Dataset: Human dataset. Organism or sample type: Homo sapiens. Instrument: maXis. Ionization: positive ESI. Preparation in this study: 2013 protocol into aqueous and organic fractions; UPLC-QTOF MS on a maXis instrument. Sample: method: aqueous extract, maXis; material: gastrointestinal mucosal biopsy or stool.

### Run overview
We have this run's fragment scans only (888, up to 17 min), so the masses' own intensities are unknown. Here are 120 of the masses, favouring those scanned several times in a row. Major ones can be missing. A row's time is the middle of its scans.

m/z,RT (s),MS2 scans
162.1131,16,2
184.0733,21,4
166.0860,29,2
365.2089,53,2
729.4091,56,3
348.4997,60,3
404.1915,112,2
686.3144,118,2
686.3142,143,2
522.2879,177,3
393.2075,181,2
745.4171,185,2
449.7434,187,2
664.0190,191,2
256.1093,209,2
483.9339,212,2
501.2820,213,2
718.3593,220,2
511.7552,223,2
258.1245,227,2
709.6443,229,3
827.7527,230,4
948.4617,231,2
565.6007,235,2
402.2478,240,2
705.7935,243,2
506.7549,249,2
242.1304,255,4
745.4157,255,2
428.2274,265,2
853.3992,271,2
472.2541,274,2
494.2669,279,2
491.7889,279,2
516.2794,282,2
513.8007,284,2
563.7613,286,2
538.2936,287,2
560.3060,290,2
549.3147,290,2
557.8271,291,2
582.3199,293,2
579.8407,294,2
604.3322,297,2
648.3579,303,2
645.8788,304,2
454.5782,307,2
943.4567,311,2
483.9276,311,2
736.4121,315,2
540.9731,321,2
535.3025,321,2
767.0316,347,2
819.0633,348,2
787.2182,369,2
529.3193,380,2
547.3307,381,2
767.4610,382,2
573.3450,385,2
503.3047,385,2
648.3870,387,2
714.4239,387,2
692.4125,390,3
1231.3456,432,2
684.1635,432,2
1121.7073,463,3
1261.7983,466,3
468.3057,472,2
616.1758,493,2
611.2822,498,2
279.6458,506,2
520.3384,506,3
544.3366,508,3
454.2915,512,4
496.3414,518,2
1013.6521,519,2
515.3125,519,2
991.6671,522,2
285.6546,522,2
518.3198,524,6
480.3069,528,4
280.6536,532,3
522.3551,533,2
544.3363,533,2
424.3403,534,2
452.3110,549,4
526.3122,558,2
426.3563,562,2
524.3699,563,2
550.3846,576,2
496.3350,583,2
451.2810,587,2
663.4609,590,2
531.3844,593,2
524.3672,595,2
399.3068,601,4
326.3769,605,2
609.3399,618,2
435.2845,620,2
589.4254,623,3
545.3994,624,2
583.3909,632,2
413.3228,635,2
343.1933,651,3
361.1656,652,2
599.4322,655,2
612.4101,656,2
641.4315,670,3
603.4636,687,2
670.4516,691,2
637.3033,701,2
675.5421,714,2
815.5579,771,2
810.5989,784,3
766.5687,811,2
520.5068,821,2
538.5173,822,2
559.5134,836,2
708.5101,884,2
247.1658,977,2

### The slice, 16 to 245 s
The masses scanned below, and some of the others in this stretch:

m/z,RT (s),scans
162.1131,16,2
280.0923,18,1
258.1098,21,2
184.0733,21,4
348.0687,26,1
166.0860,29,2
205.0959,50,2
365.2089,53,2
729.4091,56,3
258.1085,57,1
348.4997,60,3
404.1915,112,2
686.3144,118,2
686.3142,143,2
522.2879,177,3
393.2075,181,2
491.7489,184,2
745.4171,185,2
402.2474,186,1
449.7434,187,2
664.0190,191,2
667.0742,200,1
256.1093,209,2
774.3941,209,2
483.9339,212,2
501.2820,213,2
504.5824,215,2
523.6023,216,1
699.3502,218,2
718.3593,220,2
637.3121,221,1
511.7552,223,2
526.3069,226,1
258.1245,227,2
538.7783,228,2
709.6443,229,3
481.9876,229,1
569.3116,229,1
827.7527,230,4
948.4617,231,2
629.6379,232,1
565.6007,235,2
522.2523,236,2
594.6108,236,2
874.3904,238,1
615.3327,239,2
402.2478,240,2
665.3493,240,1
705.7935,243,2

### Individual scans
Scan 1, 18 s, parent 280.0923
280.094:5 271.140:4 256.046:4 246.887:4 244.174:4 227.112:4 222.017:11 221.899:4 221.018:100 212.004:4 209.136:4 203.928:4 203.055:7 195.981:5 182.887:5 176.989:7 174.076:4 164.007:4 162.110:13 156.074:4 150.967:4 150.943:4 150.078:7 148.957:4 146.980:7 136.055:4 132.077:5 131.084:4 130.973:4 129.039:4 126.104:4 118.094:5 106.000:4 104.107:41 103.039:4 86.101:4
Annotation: Tentatively Glycero-3-phosphocholine, C[N+](C)(C)CCOP(=O)([O-])OCC(O)CO (C8H20NO6P, [M+Na]+). Class: Glycerophospholipids.
Candidates for C8H20NO6P [M+Na]+, with the chance of each:
- 58% Glycero-3-phosphocholine, C[N+](C)(C)CCOP(=O)([O-])OCC(O)CO
- 6% beta-glycerylphosphocholine, C[N+](C)(C)CCOP(=O)([O-])OC(CO)CO
- 36% other
Annotated peaks:
- 104.107 = C5H14NO+ (C3H6NaO5P lost)
- 146.980 = C2H5NaO4P+ (C6H15NO2 lost)
- 221.018 = C5H11NaO6P+ (C3H9N lost)
- 280.094 = C8H20NNaO6P+ precursor

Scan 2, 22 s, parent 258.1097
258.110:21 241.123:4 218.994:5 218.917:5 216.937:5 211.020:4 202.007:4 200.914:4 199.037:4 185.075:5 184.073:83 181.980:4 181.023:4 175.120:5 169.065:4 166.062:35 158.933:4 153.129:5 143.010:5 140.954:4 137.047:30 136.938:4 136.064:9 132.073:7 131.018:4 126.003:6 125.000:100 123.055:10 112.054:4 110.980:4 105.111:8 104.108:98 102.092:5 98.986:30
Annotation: Comes out with scan 1, and together they fit one molecule, C8H20NO6P, as [M+Na]+ there and [M+H]+ here. So this ion is probably C8H21NO6P+.
Annotated peaks:
- 102.092 = C5H12NO+ (C3H9O5P lost)
- 104.108 = C5H14NO+ (C3H7O5P lost)
- 125.000 = C2H6O4P+ (C6H15NO2 lost)
- 143.010 = C2H8O5P+ (C6H13NO lost)
- 166.062 = C5H13NO3P+ (C3H8O3 lost)
- 184.073 = C5H15NO4P+ (C3H6O2 lost)
- 199.037 = C5H12O6P+ (C3H9N lost)
- 258.110 = C8H21NO6P+ precursor

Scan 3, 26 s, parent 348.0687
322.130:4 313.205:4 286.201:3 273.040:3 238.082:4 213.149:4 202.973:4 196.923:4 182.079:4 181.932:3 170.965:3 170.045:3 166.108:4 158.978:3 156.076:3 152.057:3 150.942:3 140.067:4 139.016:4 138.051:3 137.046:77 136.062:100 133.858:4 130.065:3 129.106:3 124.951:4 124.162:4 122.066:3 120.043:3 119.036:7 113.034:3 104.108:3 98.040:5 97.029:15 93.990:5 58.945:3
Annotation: adenosine 5'-monophosphate, Nc1ncnc2c1ncn2C1OC(COP(=O)(O)O)C(O)C1O or a close isomer (C10H14N5O7P, [M+H]+).
Candidates for C10H14N5O7P [M+H]+, with the chance of each:
- 48% adenosine 5'-monophosphate, Nc1ncnc2c1ncn2C1OC(COP(=O)(O)O)C(O)C1O
- 6% 2'-Adenylic acid, Nc1ncnc2c1ncn2C1OC(CO)C(O)C1OP(=O)(O)O
- 5% 3'-AMP, Nc1ncnc2c1ncn2C1OC(CO)C(OP(=O)(O)O)C1O
- 4% 7-(5-O-phosphono-ribofuranosyl)-7H-purin-2-amine, N=c1nc2ncn(C3OC(COP(=O)(O)O)C(O)C3O)c2c[nH]1
- 4% N=c1ncn(P(=O)(O)O)c2c1ncn2C1OC(CO)C(O)C1O
- 33% other
Annotated peaks:
- 97.029 = C5H5O2+

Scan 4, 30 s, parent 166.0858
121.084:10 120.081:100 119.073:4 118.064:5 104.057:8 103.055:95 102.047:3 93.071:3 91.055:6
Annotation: Best structure, with high confidence: Phenylalanine, NC(Cc1ccccc1)C(=O)O (C9H11NO2, [M+H]+).
Candidates for C9H11NO2 [M+H]+, with the chance of each:
- 92% Phenylalanine, NC(Cc1ccccc1)C(=O)O
- 8% other
Annotated peaks:
- 91.055 = C7H7+ benzyl/tropylium
- 103.055 = C8H7+ (CH5NO2 lost)
- 118.064 = C8H8N+ (CH4O2 lost)
- 120.081 = C8H10N+ phenylalanine immonium

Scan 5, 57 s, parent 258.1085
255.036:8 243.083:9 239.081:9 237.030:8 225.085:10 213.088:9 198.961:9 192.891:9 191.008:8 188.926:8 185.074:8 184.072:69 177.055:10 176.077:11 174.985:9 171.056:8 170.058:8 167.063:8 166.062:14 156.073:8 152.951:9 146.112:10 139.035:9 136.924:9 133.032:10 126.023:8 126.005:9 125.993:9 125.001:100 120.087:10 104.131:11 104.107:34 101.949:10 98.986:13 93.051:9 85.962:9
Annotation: The ion is C8H21NO6P+.
Annotated peaks:
- 104.107 = C5H14NO+ (C3H7O5P lost)
- 125.001 = C2H6O4P+ (C6H15NO2 lost)
- 125.993 = CH5NO4P+ (C7H16O2 lost)
- 166.062 = C5H13NO3P+ (C3H8O3 lost)
- 170.058 = C4H13NO4P+ (C4H8O2 lost)
- 184.072 = C5H15NO4P+ (C3H6O2 lost)
- 213.088 = C7H18O5P+ (CH3NO lost)

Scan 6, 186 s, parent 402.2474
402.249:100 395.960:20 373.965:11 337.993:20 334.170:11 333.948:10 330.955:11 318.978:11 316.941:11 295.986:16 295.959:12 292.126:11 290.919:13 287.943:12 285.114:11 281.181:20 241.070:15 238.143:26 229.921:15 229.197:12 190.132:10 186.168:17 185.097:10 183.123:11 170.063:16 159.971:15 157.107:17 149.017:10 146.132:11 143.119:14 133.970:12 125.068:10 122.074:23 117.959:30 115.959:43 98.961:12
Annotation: Best ion formula, uncertain: C21H32N5O3+. Much of the strong signal is not assigned to this ion.

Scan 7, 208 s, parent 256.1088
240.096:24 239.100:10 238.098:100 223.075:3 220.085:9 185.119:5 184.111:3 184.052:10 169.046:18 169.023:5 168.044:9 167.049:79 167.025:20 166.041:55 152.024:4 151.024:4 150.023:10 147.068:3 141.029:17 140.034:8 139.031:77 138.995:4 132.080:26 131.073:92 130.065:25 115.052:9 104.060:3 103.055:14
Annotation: Formula C13H18ClNO2, ion [M+H]+. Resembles Radafaxine (CC1NC(C)(C)COC1(O)c1cccc(Cl)c1) but not peak for peak; possibly an isomer.
Annotated peaks:
- 103.055 = C8H7+ (C5H12ClNO2 lost)
- 130.065 = C9H8N+
- 132.080 = C9H10N+ (C4H9ClO2 lost)
- 138.995 = C7H4ClO+ (C6H15NO lost)
- 139.031 = C8H8Cl+ (C5H11NO2 lost)
- 166.041 = C9H9ClN+ (C4H10O2 lost)
- 167.025 = C9H8ClO+ (C4H11NO lost)
- 184.052 = C9H11ClNO+ (C4H8O lost)
- 238.098 = C13H17ClNO+ (H2O lost)

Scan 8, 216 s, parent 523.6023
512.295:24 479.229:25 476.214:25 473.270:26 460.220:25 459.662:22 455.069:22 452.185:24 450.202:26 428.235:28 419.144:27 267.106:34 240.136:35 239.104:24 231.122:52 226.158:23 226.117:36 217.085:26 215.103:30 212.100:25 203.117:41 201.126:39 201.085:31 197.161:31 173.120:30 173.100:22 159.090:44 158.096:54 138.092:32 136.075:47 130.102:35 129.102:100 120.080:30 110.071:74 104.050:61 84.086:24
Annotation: Small ions: 158.096 C11H12N+, 138.092 C8H12NO+, 120.080 C8H10N+, 104.050 C7H6N+. Commonly read as 120.080 (phenylalanine immonium), though other structures fit.

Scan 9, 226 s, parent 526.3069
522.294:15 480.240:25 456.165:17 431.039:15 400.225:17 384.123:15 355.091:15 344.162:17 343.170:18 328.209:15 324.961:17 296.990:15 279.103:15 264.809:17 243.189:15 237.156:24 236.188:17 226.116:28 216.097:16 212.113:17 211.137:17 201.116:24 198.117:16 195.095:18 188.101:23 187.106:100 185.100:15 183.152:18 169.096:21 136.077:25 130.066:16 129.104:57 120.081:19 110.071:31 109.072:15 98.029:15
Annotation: Small ions: 130.066 C9H8N+, 120.081 C8H10N+. Commonly read as 130.066 (indole methylene), 120.081 (phenylalanine immonium), though other structures fit.

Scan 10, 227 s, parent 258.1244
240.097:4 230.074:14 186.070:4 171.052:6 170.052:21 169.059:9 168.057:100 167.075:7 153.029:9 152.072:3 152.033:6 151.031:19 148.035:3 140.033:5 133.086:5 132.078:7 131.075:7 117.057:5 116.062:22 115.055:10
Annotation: C13H21ClNO2+; most likely C13H20ClNO2 as [M+H]+. No structure assigned. This scan alone may not settle the call.
Candidates for C13H20ClNO2 [M+H]+, with the chance of each:
- 33% CC(NC(C)(C)CO)C(O)c1cccc(Cl)c1
- 5% CC(NC(C)(C)CO)C(O)c1ccc(Cl)cc1
- 4% COCC(C)OC(c1ccc(Cl)cc1)C(C)N
- 58% other
Annotated peaks:
- 168.057 = C9H11ClN+ (C4H10O2 lost)

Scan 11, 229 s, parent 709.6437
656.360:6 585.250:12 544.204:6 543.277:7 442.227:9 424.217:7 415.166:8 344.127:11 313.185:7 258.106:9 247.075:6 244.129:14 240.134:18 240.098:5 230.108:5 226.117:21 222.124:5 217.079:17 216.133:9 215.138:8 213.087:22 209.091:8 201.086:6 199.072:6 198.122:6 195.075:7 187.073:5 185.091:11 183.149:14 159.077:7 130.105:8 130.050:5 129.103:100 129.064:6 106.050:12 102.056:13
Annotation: Small ions: 129.103 C6H13N2O+, 102.056 C4H8NO2+. Tentative formulas, best first: C43H85N2O5+, score 0.26.

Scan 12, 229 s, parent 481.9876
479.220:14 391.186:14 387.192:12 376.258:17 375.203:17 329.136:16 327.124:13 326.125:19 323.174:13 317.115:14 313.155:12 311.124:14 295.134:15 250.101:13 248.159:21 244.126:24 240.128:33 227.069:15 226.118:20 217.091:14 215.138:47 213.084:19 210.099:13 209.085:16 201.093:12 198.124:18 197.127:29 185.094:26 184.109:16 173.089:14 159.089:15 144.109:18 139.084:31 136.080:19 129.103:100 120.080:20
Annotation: Small ions: 129.103 C6H13N2O+, 120.080 C8H10N+. Commonly read as 120.080 (phenylalanine immonium), though other structures fit.

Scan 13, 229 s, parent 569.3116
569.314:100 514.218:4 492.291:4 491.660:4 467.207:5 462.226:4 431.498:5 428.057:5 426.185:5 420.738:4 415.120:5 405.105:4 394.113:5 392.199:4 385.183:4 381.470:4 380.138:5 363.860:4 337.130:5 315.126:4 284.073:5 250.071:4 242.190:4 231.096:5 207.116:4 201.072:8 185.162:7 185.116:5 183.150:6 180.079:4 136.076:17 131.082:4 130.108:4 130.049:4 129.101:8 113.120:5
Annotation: Small ions: 136.076 C8H10NO+, 130.049 C5H8NO3+. Commonly read as 136.076 (tyrosine immonium), though other structures fit.

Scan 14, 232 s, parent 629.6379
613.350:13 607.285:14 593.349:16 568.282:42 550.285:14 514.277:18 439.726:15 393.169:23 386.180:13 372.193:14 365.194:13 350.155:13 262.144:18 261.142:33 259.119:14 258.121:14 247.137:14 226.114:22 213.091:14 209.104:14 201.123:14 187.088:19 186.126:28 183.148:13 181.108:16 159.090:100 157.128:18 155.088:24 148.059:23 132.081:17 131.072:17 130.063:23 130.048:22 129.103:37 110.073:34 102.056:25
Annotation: Small ions: 132.081 C9H10N+, 129.103 C6H13N2O+, 102.056 C4H8NO2+.

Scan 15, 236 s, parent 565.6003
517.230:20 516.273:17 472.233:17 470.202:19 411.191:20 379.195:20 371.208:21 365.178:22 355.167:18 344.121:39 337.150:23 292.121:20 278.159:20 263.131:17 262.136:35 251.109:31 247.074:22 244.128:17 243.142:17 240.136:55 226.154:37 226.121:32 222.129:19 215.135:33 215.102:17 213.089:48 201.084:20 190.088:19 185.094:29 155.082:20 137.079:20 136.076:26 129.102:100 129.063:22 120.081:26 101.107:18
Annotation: Small ions: 136.076 C8H10NO+, 120.081 C8H10N+, 101.107 C5H13N2+. Commonly read as 136.076 (tyrosine immonium), 120.081 (phenylalanine immonium), though other structures fit.

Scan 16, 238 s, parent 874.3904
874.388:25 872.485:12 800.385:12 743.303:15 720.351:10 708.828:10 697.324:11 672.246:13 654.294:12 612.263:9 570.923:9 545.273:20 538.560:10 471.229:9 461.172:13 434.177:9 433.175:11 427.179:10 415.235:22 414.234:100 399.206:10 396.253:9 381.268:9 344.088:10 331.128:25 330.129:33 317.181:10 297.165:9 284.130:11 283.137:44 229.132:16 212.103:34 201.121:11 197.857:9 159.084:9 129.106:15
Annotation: C36H60N9O14S+; most likely C36H59N9O14S as [M+H]+. No structure assigned. This scan alone may not settle the call.
Annotated peaks:
- 159.084 = C8H15OS+
- 229.132 = C14H17N2O+
- 874.388 = C36H60N9O14S+ precursor

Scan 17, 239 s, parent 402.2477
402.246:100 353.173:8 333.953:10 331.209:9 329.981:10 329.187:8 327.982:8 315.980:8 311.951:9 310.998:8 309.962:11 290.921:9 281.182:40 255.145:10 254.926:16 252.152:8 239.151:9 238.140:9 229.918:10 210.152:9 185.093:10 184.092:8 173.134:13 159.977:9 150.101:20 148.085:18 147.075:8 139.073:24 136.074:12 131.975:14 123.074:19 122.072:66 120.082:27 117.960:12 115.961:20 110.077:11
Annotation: Tentatively 6-hydroxy buspirone, O=C1CC2(CCCC2)C(O)C(=O)N1CCCCN1CCN(c2ncccn2)CC1 (C21H31N5O3, [M+H]+).

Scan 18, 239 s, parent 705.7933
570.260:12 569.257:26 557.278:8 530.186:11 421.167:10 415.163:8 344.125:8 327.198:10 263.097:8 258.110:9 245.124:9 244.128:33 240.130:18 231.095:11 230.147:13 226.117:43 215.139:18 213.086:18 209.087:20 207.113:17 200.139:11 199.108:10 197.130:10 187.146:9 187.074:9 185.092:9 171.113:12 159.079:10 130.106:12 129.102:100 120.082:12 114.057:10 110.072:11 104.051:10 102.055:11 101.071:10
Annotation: Small ions: 102.055 C4H8NO2+, 101.071 C4H9N2O+.

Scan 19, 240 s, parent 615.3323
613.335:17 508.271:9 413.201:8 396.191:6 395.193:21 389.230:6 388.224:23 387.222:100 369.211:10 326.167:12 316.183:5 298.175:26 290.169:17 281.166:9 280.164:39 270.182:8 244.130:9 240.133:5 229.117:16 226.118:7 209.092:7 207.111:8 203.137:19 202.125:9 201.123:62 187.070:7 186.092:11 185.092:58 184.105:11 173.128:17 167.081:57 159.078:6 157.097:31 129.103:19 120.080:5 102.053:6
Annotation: C27H47N6O10+; most likely C27H46N6O10 as [M+H]+. No structure assigned.
Annotated peaks:
- 120.080 = C8H10N+
- 129.103 = C6H13N2O+
- 157.097 = C7H13N2O2+
- 167.081 = C8H11N2O2+
- 173.128 = C8H17N2O2+
- 185.092 = C8H13N2O3+
- 186.092 = C12H12NO+
- 187.070 = C7H11N2O4+
- 201.123 = C9H17N2O3+
- 203.137 = C9H19N2O3+
- 209.092 = C10H13N2O3+
- 226.118 = C10H16N3O3+
- 240.133 = C11H18N3O3+
- 280.164 = C14H22N3O3+
- 290.169 = C12H24N3O5+
- 298.175 = C14H24N3O4+

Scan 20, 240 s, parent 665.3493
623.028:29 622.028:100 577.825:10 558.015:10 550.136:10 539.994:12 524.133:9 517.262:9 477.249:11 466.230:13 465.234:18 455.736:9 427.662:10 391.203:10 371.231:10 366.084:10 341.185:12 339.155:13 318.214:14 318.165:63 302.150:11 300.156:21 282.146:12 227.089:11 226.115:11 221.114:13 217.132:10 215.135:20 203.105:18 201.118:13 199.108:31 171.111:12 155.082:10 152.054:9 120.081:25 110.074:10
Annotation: C31H49N6O10+; most likely C31H48N6O10 as [M+H]+. No structure assigned. This scan alone may not settle the call.
Annotated peaks:
- 120.081 = C8H10N+
- 152.054 = C4H10NO5+
- 155.082 = C7H11N2O2+
- 199.108 = C9H15N2O3+
- 217.132 = C13H17N2O+
- 226.115 = C5H16N5O5+
- 300.156 = C13H22N3O5+
- 302.150 = C16H20N3O3+
- 318.165 = C13H24N3O6+
- 341.185 = C20H25N2O3+
- 366.084 = C16H16NO9+
- 371.231 = C22H31N2O3+
- 465.234 = C22H33N4O7+
- 466.230 = C21H32N5O7+ (C10H17NO3 lost)
- 477.249 = C26H37O8+ (C5H12N6O2 lost)

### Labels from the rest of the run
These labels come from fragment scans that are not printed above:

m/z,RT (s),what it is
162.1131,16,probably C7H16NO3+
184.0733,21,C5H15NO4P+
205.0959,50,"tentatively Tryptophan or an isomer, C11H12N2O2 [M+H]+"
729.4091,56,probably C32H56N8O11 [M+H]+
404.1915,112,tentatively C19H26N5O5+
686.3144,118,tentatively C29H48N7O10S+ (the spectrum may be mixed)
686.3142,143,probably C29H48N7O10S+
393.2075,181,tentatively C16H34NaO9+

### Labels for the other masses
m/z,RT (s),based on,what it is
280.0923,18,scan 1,"tentatively Glycero-3-phosphocholine, C8H20NO6P [M+Na]+"
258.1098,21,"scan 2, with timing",probably [M+H]+ of the molecule that gives 280.0923 (tentatively Glycero-3-phosphocholine)
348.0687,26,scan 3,"adenosine 5'-monophosphate or an isomer, C10H14N5O7P [M+H]+"
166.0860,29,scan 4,"Phenylalanine, C9H11NO2 [M+H]+"
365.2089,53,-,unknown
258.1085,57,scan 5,C8H21NO6P+
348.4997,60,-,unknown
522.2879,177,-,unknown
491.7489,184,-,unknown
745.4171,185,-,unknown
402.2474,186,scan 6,tentatively C21H32N5O3+ (the spectrum may be mixed)
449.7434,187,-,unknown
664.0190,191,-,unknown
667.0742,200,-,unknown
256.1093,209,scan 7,"tentatively Radafaxine or an isomer, C13H18ClNO2 [M+H]+"
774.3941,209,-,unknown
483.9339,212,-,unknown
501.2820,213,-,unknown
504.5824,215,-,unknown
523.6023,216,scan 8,unknown
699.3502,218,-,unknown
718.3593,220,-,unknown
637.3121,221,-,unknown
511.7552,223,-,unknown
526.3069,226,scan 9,unknown
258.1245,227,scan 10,probably C13H20ClNO2 [M+H]+
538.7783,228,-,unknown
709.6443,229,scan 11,unknown
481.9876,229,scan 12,unknown
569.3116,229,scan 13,unknown
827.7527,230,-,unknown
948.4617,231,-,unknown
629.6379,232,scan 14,unknown
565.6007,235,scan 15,unknown
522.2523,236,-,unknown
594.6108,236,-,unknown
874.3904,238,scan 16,probably C36H59N9O14S [M+H]+
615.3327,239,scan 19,probably C27H46N6O10 [M+H]+
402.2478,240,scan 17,"tentatively 6-hydroxy buspirone, C21H31N5O3 [M+H]+"
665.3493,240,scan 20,probably C31H48N6O10 [M+H]+
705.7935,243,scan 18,unknown

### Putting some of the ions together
- At 18 s, 2 masses probably come from one molecule, tentatively Glycero-3-phosphocholine (C8H20NO6P): 280.0923 [M+Na]+ and 258.1098 [M+H]+.